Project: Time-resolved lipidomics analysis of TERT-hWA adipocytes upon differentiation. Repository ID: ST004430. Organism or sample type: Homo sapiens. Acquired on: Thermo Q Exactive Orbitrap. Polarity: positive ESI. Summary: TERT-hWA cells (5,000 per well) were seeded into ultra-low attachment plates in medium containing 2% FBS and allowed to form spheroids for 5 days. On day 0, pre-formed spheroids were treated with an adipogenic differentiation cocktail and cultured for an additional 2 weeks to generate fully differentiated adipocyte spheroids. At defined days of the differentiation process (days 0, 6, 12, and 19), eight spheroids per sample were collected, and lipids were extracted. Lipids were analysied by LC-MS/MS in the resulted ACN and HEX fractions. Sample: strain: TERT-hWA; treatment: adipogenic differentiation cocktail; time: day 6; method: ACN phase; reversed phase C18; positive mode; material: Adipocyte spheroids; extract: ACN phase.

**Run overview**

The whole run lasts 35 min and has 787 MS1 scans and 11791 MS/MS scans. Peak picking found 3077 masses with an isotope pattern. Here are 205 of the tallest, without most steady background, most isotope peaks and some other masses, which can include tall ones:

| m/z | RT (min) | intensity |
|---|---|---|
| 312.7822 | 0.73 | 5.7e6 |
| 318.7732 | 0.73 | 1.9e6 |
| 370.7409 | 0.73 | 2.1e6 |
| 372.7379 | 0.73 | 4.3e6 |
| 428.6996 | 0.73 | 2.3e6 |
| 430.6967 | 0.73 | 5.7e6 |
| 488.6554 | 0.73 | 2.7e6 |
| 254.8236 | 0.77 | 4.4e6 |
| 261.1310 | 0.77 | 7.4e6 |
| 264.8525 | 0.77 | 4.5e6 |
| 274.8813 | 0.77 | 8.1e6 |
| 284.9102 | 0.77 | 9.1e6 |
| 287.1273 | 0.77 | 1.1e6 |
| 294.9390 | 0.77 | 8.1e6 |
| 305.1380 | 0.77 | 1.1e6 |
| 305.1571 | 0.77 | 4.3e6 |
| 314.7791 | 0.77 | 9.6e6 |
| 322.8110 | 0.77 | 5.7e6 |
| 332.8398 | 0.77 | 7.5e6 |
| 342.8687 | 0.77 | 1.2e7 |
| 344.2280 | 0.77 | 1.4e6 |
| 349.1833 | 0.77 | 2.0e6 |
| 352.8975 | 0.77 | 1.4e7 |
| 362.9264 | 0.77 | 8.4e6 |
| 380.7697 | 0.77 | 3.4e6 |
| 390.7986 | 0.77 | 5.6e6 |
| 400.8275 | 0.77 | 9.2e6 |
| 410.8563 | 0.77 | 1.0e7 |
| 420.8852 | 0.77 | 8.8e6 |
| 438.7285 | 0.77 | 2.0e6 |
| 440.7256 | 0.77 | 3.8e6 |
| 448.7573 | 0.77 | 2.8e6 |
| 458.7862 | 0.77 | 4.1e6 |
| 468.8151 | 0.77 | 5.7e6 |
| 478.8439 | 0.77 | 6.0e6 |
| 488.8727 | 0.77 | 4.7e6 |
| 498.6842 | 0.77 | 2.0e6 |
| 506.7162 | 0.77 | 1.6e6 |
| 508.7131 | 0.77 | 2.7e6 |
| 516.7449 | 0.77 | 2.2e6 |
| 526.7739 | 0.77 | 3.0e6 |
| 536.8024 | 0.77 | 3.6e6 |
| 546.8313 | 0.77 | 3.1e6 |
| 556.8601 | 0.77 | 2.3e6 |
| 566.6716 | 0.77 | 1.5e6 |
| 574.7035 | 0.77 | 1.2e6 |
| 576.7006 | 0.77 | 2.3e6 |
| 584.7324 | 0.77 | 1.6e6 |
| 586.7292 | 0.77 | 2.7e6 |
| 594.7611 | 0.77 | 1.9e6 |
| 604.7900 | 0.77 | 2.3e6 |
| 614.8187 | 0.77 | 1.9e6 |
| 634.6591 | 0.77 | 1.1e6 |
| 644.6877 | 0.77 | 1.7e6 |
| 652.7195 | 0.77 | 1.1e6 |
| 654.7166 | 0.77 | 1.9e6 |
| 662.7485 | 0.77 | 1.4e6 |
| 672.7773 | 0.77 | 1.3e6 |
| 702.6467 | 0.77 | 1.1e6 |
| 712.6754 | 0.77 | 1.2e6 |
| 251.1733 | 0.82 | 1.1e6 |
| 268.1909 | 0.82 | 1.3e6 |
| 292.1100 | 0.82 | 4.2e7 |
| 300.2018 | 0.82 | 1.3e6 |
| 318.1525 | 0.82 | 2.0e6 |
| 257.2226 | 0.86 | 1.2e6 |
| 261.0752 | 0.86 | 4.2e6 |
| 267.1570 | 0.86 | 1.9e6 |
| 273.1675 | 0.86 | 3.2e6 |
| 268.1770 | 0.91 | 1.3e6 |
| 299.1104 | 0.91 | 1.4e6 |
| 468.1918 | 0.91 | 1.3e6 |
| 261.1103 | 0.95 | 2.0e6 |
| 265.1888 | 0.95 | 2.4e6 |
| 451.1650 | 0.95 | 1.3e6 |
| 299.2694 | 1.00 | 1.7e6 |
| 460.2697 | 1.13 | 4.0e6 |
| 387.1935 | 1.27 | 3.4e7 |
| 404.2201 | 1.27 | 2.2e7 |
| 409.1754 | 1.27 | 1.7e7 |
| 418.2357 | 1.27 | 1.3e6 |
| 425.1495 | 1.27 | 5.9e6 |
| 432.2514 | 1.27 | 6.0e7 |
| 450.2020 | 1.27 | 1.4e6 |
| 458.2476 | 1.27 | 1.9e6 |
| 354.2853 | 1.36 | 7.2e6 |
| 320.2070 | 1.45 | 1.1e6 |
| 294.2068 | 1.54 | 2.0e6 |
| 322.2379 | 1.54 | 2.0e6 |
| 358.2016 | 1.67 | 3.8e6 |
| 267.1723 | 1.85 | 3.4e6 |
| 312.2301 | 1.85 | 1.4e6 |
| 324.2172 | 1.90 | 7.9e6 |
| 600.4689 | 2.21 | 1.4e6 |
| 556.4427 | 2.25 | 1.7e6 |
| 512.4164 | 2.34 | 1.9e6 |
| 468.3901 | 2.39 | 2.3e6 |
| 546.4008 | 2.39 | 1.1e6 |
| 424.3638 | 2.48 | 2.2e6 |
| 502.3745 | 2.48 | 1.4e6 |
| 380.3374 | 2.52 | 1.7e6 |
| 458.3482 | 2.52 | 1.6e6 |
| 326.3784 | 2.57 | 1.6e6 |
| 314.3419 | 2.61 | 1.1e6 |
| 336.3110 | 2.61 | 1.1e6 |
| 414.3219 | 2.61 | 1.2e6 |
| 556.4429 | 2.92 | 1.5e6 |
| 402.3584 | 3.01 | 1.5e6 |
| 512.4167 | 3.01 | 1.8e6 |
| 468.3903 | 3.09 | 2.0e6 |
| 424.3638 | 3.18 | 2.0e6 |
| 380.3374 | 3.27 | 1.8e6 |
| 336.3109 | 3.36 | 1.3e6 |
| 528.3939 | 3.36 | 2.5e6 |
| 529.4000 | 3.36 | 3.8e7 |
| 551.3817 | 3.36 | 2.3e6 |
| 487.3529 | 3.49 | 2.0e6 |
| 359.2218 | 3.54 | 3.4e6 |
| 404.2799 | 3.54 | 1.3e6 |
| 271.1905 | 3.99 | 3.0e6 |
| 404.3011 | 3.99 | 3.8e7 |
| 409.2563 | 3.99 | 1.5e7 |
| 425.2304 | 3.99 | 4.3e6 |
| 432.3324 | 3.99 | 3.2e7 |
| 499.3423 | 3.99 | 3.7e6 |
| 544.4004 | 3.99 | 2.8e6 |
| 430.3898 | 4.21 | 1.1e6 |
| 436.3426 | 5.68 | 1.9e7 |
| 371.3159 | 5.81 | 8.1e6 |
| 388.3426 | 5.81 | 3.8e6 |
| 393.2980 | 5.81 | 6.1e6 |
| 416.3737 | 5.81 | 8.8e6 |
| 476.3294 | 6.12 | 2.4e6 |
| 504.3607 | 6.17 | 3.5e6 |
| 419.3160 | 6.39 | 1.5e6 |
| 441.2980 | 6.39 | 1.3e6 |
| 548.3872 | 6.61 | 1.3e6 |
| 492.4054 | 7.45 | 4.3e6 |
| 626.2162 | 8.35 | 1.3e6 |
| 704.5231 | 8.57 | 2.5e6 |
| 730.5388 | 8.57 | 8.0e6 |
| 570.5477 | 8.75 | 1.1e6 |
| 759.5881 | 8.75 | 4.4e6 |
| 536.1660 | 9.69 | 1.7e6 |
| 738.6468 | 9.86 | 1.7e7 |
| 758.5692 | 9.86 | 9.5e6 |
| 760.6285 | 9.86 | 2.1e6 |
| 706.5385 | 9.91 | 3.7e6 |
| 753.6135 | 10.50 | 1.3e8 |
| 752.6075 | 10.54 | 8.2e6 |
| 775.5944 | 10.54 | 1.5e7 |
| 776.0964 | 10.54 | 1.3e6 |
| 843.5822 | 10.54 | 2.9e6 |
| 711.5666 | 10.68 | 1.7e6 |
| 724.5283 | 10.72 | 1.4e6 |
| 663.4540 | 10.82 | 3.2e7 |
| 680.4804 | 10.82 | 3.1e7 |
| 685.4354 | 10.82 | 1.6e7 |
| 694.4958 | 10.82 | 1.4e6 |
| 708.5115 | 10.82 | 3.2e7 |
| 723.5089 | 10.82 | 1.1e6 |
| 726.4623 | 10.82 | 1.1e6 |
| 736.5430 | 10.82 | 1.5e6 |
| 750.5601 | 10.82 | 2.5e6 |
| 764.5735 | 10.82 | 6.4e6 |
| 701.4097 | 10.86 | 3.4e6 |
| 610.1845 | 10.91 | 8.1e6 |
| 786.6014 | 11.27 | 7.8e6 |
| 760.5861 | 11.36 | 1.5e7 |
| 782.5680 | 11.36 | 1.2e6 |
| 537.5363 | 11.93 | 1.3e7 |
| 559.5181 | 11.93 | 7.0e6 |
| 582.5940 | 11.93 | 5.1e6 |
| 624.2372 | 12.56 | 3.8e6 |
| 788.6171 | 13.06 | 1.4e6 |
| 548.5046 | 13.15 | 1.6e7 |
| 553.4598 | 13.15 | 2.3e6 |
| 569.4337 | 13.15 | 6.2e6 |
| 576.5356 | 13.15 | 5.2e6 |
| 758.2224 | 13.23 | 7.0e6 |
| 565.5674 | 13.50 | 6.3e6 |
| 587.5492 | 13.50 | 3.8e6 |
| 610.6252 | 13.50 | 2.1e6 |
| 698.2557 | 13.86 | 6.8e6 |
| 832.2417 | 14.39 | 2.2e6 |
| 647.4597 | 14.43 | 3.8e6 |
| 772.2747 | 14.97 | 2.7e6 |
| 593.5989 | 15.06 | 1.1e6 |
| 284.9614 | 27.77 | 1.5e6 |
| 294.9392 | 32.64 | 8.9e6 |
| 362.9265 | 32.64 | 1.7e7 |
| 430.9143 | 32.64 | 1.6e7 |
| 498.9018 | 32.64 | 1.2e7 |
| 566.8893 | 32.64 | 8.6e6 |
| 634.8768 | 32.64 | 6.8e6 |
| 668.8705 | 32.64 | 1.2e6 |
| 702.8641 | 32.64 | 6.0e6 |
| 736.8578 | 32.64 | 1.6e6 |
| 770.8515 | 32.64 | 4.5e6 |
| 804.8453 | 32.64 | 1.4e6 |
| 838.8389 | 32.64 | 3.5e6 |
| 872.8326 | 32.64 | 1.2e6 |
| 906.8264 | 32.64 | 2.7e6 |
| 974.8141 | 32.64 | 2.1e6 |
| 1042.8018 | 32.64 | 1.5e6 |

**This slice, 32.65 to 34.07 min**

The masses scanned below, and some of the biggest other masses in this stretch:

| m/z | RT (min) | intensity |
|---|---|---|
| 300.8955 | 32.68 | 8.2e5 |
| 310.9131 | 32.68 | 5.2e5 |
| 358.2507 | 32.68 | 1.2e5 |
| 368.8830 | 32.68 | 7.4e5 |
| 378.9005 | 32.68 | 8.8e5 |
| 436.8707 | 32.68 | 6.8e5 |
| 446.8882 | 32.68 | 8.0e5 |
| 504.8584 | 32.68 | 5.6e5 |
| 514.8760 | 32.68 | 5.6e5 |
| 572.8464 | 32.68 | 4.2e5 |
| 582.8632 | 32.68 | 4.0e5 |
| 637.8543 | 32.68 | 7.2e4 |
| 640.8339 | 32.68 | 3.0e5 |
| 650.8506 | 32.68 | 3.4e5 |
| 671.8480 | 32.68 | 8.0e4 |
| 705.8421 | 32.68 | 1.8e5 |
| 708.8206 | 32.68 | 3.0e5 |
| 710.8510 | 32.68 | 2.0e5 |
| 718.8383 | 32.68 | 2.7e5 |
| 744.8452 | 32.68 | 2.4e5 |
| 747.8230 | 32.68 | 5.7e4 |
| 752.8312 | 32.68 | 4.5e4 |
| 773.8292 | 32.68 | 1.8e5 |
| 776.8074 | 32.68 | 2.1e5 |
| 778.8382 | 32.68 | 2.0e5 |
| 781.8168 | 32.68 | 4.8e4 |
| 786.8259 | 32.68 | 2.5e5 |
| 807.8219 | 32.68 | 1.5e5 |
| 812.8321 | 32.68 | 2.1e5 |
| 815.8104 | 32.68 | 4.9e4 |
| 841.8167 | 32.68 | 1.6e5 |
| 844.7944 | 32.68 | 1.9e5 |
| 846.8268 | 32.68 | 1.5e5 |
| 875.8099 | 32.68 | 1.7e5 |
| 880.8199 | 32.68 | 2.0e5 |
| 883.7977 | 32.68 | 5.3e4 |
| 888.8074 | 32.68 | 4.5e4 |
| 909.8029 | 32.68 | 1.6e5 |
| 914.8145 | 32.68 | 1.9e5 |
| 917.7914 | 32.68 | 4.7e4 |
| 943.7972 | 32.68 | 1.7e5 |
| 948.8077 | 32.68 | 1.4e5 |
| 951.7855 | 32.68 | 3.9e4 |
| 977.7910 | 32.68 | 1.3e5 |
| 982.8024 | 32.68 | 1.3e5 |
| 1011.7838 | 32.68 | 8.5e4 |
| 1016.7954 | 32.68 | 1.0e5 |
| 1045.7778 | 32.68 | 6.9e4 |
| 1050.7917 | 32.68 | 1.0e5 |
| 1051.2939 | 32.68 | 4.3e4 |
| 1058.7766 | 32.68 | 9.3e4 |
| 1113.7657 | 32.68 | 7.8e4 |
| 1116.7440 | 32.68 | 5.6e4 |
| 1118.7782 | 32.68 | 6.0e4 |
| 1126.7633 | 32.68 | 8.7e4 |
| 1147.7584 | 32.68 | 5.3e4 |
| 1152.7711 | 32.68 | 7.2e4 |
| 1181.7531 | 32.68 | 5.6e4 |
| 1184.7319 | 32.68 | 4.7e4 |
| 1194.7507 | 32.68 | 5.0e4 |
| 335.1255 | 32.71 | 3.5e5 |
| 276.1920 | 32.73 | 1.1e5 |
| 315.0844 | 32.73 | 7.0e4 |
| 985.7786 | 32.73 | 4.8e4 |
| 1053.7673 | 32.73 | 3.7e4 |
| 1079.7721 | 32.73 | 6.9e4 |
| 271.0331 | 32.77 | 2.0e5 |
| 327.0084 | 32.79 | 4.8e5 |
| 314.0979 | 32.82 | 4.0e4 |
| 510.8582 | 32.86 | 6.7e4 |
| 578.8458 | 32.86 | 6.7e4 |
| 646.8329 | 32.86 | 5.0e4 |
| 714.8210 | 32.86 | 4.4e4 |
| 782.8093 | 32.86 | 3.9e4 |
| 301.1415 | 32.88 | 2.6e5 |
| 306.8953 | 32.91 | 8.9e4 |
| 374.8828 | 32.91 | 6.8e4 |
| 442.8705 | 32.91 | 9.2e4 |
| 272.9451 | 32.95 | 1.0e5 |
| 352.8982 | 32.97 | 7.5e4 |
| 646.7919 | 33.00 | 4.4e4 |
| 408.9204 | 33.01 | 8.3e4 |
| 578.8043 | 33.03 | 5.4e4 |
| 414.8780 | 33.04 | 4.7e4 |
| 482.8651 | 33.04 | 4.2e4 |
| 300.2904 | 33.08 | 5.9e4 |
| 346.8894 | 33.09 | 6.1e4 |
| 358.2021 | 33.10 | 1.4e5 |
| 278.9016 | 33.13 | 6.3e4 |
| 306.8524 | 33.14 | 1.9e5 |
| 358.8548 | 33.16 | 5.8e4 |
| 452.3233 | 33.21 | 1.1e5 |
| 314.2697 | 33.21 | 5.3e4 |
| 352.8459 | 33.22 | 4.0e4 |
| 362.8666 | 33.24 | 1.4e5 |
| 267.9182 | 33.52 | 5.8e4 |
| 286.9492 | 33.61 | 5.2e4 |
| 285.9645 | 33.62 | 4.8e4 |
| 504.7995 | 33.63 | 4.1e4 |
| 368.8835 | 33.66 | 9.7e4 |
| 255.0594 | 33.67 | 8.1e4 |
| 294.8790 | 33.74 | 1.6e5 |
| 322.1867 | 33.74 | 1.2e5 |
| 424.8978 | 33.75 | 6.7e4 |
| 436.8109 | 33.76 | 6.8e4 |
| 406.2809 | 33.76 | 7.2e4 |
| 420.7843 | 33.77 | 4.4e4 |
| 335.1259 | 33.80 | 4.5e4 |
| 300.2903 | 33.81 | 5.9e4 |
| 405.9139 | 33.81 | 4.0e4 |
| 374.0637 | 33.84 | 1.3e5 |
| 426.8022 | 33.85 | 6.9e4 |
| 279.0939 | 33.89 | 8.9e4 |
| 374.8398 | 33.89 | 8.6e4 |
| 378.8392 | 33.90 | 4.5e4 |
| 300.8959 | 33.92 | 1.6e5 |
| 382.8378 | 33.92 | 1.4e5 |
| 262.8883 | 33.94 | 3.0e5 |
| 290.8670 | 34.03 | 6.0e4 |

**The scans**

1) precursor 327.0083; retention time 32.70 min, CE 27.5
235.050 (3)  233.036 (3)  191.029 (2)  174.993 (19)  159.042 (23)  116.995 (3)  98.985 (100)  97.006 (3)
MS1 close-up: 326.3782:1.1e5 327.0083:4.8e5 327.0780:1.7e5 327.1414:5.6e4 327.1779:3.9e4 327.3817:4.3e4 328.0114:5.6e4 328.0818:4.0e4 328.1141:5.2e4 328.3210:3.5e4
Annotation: Best ion formula, uncertain: C9H19Cl3O4P+.

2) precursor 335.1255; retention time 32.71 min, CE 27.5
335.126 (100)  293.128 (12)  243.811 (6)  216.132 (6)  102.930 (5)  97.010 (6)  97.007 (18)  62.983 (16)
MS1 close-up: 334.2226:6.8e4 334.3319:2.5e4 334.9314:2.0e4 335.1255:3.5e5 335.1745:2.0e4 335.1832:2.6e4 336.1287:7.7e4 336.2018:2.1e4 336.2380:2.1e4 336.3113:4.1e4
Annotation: The ion is C19H20NaO4+. Another ion of the same compound would help confirm this.

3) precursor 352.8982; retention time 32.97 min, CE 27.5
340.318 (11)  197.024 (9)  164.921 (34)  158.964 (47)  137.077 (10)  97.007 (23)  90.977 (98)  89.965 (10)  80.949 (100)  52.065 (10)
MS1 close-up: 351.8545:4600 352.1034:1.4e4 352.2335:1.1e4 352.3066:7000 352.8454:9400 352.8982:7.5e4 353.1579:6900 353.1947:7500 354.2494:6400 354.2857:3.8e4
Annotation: Reads as inorganic or metal-containing ion.

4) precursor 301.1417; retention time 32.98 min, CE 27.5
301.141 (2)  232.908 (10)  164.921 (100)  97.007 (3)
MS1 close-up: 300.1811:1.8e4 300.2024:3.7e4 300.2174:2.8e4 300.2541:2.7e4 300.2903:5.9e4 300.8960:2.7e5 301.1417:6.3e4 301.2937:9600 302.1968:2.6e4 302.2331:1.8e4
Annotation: Best ion formula, uncertain: C16H22NaO4+. Another ion of the same compound would help confirm this. Some main peaks are unassigned, so the spectrum may be mixed. The spectrum may be mixed.

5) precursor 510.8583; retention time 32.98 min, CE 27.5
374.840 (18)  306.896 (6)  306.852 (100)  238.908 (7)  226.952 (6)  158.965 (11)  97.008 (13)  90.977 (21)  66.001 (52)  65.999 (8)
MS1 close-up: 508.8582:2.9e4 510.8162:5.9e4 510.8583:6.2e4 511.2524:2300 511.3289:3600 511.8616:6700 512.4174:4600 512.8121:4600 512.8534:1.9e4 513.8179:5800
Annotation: Reads as inorganic or metal-containing ion. The spectrum may be mixed.

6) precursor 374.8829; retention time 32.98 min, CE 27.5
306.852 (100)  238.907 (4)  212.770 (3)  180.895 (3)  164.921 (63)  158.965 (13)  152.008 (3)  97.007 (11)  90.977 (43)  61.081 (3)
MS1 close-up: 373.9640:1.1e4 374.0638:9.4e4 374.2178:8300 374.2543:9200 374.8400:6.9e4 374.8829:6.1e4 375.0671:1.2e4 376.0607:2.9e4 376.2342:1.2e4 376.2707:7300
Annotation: Reads as inorganic or metal-containing ion. The spectrum may be mixed.

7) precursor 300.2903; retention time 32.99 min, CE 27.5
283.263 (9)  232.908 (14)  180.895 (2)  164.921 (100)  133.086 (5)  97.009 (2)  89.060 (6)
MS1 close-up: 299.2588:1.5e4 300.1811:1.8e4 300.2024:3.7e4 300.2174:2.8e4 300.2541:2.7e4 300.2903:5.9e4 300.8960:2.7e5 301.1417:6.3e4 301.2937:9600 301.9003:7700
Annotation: Best ion formula, uncertain: C18H38NO2+. Some main peaks are unassigned, so the spectrum may be mixed. The spectrum may be mixed.

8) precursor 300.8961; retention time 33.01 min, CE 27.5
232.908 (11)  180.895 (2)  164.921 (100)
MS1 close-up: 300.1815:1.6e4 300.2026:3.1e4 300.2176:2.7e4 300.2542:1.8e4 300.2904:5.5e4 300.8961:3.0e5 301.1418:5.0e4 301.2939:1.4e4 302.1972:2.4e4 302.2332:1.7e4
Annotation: Reads as inorganic or metal-containing ion.

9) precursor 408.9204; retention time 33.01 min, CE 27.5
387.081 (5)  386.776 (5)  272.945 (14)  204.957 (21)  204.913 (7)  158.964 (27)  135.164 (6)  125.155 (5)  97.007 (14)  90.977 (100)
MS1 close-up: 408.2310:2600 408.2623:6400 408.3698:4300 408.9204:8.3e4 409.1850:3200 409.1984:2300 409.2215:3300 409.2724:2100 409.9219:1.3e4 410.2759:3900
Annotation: Reads as inorganic or metal-containing ion.

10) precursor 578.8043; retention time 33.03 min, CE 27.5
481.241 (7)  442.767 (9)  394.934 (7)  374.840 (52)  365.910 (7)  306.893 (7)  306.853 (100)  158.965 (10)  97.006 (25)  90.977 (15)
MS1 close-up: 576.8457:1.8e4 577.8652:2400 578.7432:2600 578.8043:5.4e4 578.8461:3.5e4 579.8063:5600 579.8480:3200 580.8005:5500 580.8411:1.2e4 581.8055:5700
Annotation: Reads as inorganic or metal-containing ion.

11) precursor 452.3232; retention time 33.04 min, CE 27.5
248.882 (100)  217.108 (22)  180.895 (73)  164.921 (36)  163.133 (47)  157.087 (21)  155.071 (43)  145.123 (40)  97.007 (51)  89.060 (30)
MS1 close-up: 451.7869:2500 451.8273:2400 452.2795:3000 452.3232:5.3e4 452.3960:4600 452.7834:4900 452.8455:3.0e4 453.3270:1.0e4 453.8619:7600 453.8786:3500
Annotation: Best ion formula, uncertain: C22H46NO8+. Some main peaks are unassigned, so the spectrum may be mixed.

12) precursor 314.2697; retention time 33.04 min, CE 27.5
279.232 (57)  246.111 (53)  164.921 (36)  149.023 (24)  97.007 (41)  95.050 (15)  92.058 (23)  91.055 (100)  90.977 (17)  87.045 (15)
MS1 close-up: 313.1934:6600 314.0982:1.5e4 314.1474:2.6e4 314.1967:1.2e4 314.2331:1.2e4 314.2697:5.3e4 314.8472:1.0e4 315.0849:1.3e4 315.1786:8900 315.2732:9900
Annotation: Tentatively the lipid FA 18:2;O (C18H32O3, [M+NH4]+). Some main peaks are unassigned, so the spectrum may be mixed. The spectrum may be mixed.

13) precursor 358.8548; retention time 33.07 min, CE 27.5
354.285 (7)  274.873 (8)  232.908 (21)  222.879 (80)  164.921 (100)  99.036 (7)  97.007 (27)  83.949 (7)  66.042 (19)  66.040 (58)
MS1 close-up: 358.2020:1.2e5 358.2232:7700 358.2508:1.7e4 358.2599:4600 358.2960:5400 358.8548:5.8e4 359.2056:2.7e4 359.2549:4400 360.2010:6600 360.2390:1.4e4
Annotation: Reads as inorganic or metal-containing ion.

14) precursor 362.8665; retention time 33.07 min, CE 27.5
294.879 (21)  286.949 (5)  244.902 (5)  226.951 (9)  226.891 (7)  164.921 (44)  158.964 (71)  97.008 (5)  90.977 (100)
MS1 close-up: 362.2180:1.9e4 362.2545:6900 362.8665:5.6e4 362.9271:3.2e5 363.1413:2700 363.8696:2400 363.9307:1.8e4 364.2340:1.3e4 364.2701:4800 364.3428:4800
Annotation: Reads as inorganic or metal-containing ion. The spectrum may be mixed.

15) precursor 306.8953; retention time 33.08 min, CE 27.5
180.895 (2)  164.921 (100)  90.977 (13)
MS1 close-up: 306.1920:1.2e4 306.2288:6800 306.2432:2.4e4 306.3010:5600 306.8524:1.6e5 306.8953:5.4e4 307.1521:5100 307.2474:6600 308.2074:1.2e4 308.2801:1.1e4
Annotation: Reads as inorganic or metal-containing ion. The spectrum may be mixed.

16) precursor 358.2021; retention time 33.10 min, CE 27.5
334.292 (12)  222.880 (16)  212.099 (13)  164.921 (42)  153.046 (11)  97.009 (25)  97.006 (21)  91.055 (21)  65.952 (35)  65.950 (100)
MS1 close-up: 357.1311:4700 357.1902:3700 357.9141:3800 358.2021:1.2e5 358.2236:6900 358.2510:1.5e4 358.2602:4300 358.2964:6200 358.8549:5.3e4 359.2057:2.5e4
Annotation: Best ion formula, uncertain: C21H28NO4+. This scan alone may not settle the call. Some main peaks are unassigned, so the spectrum may be mixed.

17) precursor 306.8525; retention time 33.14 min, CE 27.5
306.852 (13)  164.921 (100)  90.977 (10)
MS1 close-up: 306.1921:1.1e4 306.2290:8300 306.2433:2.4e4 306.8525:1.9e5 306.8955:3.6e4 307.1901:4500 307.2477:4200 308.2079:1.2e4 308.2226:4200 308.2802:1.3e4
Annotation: Reads as inorganic or metal-containing ion.

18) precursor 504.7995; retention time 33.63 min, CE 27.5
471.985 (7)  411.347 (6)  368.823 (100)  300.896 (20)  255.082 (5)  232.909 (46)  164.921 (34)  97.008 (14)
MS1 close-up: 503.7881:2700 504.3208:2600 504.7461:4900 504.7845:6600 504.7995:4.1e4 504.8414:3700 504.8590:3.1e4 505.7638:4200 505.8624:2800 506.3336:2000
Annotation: Reads as inorganic or metal-containing ion. The spectrum may be mixed.

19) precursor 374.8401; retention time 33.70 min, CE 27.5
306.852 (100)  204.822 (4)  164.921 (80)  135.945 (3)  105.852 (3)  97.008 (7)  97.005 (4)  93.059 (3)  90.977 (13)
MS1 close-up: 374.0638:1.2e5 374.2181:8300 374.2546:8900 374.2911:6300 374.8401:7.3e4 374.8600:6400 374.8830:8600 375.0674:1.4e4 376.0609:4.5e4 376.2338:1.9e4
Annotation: Reads as inorganic or metal-containing ion.

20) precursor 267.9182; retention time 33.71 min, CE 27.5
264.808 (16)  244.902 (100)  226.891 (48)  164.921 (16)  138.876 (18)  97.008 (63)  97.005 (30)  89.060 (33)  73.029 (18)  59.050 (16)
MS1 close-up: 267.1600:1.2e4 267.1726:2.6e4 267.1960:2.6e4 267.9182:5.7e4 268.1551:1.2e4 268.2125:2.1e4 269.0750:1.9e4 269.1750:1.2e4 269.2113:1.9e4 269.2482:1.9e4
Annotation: Reads as inorganic or metal-containing ion. This scan alone may not settle the call. The spectrum may be mixed.

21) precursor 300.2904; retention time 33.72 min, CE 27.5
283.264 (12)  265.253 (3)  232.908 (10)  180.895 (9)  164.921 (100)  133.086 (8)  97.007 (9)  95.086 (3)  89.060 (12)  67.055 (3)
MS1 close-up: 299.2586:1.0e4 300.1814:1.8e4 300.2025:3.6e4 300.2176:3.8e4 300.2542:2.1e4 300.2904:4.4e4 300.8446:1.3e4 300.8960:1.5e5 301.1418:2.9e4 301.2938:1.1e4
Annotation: Best ion formula, uncertain: C18H38NO2+. Some main peaks are unassigned, so the spectrum may be mixed. The spectrum may be mixed.

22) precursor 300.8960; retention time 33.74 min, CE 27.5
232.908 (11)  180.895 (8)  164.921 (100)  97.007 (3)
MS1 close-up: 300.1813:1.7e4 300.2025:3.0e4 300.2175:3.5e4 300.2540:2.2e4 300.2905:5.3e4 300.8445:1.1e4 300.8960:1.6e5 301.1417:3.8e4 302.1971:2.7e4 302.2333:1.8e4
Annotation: Reads as inorganic or metal-containing ion.

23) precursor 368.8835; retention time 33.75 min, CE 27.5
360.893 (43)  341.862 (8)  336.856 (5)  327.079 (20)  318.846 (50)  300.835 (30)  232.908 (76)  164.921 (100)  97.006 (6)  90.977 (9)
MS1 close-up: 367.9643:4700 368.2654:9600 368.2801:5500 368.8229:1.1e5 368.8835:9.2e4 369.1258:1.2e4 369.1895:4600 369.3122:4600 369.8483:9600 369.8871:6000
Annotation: Reads as inorganic or metal-containing ion. The spectrum may be mixed.

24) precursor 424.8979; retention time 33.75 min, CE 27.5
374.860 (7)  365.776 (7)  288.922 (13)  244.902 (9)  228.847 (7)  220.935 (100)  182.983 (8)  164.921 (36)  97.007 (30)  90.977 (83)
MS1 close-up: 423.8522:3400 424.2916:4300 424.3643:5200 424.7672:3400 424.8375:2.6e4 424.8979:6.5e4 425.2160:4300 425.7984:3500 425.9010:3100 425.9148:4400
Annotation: Reads as inorganic or metal-containing ion. This scan alone may not settle the call.

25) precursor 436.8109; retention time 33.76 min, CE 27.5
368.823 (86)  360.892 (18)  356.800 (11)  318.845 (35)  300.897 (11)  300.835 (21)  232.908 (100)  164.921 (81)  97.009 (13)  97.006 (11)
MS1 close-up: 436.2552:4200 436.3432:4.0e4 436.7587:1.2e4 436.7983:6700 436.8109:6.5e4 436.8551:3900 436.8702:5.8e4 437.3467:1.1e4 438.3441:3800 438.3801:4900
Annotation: Reads as inorganic or metal-containing ion. The spectrum may be mixed.

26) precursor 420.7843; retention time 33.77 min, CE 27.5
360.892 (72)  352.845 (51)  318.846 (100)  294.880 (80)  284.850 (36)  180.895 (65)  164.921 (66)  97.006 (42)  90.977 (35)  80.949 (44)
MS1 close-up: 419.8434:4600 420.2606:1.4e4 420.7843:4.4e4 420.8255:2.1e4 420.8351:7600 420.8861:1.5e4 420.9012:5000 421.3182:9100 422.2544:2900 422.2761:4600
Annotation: Reads as inorganic or metal-containing ion. The spectrum may be mixed.

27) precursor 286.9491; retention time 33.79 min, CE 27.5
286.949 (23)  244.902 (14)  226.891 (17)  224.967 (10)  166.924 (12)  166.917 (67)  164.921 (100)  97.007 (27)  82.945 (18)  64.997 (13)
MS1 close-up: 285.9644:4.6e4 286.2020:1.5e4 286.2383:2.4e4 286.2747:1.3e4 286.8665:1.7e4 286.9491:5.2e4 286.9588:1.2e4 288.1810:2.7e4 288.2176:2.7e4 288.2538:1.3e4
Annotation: Reads as inorganic or metal-containing ion. The spectrum may be mixed.

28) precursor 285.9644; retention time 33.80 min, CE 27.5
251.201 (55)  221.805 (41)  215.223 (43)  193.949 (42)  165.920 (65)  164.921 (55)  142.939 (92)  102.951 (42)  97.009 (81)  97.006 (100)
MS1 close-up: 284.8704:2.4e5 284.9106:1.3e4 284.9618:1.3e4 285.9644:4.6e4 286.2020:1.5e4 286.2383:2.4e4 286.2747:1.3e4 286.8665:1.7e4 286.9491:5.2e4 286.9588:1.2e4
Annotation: Reads as inorganic or metal-containing ion. This scan alone may not settle the call. The spectrum may be mixed.

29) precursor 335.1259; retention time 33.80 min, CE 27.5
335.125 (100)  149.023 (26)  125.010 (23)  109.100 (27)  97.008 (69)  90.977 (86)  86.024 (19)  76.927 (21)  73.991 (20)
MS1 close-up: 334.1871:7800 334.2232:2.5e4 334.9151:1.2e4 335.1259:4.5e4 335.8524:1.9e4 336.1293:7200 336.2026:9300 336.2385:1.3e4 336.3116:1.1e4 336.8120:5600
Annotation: The ion is C19H20NaO4+. Another ion of the same compound would help confirm this. Some main peaks are unassigned, so the spectrum may be mixed.

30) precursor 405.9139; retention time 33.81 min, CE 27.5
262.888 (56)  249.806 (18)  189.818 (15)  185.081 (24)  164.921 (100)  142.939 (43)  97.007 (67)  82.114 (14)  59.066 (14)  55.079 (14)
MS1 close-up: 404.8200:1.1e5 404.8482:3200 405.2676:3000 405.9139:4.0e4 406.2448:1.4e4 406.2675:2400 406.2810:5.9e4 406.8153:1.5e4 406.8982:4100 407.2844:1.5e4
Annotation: Reads as inorganic or metal-containing ion. The spectrum may be mixed.

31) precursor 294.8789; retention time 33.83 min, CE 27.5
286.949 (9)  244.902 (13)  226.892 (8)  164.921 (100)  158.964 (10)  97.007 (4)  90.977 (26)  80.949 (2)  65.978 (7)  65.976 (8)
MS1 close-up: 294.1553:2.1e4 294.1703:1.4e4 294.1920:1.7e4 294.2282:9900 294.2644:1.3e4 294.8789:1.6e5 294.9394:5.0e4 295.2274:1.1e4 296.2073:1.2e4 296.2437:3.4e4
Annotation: Reads as inorganic or metal-containing ion.

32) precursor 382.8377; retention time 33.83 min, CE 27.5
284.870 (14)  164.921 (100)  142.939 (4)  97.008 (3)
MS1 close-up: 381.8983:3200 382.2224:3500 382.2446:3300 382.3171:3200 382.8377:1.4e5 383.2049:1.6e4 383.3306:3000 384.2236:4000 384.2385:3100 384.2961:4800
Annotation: Reads as inorganic or metal-containing ion.

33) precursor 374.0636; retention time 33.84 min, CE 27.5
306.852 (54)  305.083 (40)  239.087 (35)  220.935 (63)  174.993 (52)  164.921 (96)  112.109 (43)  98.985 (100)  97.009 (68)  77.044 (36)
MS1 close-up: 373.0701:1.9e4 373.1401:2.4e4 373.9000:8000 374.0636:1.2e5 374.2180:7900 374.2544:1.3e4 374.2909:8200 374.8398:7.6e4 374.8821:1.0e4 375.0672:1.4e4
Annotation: Reads as inorganic or metal-containing ion. This scan alone may not settle the call.

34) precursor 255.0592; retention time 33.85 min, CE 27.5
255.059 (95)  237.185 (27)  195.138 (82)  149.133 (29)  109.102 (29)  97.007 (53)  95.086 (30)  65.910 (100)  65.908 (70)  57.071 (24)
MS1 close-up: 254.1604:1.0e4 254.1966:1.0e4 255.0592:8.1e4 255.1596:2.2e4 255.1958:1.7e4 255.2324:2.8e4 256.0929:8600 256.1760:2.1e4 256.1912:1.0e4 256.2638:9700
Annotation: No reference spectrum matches. No formula scored well. The spectrum may be mixed.

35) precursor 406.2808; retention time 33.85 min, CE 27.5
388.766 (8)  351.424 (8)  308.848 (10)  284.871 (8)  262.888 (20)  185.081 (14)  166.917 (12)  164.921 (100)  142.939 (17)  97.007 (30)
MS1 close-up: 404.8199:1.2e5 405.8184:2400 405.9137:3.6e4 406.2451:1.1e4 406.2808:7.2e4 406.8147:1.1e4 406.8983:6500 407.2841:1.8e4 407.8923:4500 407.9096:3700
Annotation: Best ion formula, uncertain: C20H40NO7+. The call may need more than this one scan. Some main peaks are unassigned, so the spectrum may be mixed.

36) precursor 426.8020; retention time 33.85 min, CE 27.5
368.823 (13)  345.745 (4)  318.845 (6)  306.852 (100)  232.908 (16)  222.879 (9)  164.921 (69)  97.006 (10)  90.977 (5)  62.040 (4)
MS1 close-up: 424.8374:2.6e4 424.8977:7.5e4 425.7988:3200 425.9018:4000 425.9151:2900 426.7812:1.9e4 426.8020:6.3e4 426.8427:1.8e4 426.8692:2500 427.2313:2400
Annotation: Reads as inorganic or metal-containing ion.

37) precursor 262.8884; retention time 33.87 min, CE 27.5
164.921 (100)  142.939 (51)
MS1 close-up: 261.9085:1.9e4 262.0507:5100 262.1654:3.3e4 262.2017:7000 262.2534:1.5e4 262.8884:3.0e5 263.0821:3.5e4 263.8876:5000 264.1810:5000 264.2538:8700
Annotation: Reads as inorganic or metal-containing ion.

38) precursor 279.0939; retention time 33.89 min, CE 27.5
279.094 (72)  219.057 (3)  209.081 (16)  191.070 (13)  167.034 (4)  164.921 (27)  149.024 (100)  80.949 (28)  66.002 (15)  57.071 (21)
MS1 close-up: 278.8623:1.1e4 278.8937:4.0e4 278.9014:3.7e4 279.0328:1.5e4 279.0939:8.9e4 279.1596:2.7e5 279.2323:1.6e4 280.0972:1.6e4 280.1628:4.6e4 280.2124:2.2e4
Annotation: Best ion formula, uncertain: C18H16OP+. Some main peaks are unassigned, so the spectrum may be mixed. The spectrum may be mixed.

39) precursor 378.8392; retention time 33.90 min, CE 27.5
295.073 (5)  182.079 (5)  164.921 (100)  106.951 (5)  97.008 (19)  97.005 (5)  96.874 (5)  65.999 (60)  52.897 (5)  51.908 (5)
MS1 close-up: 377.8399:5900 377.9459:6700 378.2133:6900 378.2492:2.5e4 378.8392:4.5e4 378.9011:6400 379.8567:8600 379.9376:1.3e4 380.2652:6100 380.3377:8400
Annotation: Reads as inorganic or metal-containing ion. This scan alone may not settle the call.

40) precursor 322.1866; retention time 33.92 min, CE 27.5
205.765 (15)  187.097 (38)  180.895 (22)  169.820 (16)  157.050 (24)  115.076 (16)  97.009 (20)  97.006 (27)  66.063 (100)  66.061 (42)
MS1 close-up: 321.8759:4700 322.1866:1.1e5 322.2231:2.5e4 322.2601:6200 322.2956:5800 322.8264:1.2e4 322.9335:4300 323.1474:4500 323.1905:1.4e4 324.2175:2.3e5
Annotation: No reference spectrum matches. No formula scored well. By mass alone: 115.076 C6H11O2+.

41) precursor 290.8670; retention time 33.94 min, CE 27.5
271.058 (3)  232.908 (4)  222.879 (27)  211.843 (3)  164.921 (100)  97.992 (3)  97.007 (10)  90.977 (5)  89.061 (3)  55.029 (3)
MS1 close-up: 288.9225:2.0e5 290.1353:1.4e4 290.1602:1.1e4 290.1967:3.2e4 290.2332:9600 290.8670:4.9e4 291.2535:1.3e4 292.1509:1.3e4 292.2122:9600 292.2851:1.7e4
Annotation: Reads as inorganic or metal-containing ion.

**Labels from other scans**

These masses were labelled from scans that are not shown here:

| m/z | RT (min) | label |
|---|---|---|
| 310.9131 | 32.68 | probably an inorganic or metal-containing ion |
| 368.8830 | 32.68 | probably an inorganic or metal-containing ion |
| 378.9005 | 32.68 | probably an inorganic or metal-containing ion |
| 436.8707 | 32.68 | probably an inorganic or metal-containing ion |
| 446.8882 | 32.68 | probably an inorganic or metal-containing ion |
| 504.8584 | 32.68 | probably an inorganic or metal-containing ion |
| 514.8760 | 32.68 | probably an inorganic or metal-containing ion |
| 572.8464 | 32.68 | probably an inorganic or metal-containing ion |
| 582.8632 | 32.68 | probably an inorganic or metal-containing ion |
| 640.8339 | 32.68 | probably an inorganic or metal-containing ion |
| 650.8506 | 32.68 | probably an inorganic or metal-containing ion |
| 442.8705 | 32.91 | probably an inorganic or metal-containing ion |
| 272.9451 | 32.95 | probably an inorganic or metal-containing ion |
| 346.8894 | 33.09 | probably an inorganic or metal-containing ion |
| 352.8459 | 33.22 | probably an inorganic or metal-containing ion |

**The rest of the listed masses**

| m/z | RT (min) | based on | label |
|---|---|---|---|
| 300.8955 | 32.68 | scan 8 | probably an inorganic or metal-containing ion |
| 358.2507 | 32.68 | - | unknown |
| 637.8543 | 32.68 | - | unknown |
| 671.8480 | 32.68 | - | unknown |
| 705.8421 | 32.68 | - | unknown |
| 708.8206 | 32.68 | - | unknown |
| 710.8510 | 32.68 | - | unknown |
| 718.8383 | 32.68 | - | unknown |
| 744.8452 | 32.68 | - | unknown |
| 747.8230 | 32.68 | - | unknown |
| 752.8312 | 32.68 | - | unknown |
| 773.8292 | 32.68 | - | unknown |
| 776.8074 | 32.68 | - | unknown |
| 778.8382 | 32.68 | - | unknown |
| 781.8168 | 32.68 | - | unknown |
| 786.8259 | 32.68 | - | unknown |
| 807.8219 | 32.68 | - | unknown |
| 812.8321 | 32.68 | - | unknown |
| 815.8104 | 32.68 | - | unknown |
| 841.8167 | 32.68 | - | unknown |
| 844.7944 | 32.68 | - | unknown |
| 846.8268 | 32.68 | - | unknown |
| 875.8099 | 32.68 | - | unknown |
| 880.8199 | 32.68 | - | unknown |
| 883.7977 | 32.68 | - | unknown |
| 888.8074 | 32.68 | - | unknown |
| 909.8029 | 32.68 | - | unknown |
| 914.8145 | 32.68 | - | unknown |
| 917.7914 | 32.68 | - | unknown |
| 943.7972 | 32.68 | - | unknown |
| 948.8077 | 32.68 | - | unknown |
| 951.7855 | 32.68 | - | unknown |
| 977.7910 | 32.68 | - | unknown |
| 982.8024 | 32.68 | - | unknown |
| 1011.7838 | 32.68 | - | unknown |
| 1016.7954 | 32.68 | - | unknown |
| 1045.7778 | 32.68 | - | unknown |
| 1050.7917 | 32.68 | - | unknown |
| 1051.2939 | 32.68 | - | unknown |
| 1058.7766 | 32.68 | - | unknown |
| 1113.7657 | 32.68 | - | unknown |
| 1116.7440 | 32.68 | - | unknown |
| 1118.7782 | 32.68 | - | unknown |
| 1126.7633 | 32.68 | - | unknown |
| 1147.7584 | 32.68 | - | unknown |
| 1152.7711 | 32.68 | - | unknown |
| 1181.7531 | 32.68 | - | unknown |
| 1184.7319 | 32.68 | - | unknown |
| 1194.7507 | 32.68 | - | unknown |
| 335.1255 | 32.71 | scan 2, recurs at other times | probably C19H20NaO4+ (perhaps background, or a peak's tail) |
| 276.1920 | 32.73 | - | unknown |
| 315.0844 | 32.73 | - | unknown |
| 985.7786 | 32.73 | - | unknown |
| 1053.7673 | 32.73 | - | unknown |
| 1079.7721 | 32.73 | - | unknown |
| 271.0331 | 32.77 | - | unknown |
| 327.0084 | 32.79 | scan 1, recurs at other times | tentatively C9H19Cl3O4P+ (perhaps background, or a peak's tail) |
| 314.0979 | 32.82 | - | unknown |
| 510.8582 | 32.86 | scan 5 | probably an inorganic or metal-containing ion |
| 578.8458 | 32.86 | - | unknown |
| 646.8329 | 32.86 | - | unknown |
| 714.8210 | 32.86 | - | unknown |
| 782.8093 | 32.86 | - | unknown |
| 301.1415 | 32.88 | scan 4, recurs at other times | tentatively C16H22NaO4+ (the spectrum may be mixed) (perhaps background, or a peak's tail) |
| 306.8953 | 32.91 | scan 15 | probably an inorganic or metal-containing ion |
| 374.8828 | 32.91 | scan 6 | probably an inorganic or metal-containing ion |
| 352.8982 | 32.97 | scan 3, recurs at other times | probably an inorganic or metal-containing ion (perhaps background, or a peak's tail) |
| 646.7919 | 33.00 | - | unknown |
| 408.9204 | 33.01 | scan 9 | probably an inorganic or metal-containing ion |
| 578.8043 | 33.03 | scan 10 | probably an inorganic or metal-containing ion |
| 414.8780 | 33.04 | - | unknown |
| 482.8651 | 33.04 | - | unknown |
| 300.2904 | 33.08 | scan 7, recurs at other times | tentatively C18H38NO2+ (the spectrum may be mixed) (perhaps background, or a peak's tail) |
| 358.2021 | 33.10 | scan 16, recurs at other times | tentatively C21H28NO4+ (the spectrum may be mixed) (perhaps background, or a peak's tail) |
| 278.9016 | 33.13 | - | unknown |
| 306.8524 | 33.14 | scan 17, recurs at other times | probably an inorganic or metal-containing ion (perhaps background, or a peak's tail) |
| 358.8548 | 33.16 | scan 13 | probably an inorganic or metal-containing ion |
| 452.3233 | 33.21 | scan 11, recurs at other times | tentatively C22H46NO8+ (the spectrum may be mixed) (perhaps background, or a peak's tail) |
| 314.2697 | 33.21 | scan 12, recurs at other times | tentatively FA 18:2;O, C18H32O3 [M+NH4]+ (the spectrum may be mixed) (perhaps background, or a peak's tail) |
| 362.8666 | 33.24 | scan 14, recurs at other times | probably an inorganic or metal-containing ion (perhaps background, or a peak's tail) |
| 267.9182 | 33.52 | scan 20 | probably an inorganic or metal-containing ion |
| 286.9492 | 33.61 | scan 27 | probably an inorganic or metal-containing ion |
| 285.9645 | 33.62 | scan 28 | probably an inorganic or metal-containing ion |
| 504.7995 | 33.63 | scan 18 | probably an inorganic or metal-containing ion |
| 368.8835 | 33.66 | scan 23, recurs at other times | probably an inorganic or metal-containing ion (perhaps background, or a peak's tail) |
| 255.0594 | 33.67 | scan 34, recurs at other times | unknown (perhaps background, or a peak's tail) |
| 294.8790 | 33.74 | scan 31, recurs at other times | probably an inorganic or metal-containing ion (perhaps background, or a peak's tail) |
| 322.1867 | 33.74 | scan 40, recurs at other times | unknown (perhaps background, or a peak's tail) |
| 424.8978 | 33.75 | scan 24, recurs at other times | probably an inorganic or metal-containing ion (perhaps background, or a peak's tail) |
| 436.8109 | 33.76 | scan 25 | probably an inorganic or metal-containing ion |
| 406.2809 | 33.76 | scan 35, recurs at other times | tentatively C20H40NO7+ (the spectrum may be mixed) (perhaps background, or a peak's tail) |
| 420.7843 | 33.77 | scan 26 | probably an inorganic or metal-containing ion |
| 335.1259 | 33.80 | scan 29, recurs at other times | probably C19H20NaO4+ (the spectrum may be mixed) (perhaps background, or a peak's tail) |
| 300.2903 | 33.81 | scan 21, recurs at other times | tentatively C18H38NO2+ (the spectrum may be mixed) (perhaps background, or a peak's tail) |
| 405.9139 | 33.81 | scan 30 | probably an inorganic or metal-containing ion |
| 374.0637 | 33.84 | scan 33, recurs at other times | probably an inorganic or metal-containing ion (perhaps background, or a peak's tail) |
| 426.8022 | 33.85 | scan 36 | probably an inorganic or metal-containing ion |
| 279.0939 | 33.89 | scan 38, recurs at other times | tentatively C18H16OP+ (the spectrum may be mixed) (perhaps background, or a peak's tail) |
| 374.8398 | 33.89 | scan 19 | probably an inorganic or metal-containing ion |
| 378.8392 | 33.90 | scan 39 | probably an inorganic or metal-containing ion |
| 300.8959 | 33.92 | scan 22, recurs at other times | probably an inorganic or metal-containing ion (perhaps background, or a peak's tail) |
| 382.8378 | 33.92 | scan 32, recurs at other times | probably an inorganic or metal-containing ion (perhaps background, or a peak's tail) |
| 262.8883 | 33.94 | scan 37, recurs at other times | probably an inorganic or metal-containing ion (perhaps background, or a peak's tail) |
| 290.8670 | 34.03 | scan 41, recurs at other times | probably an inorganic or metal-containing ion (perhaps background, or a peak's tail) |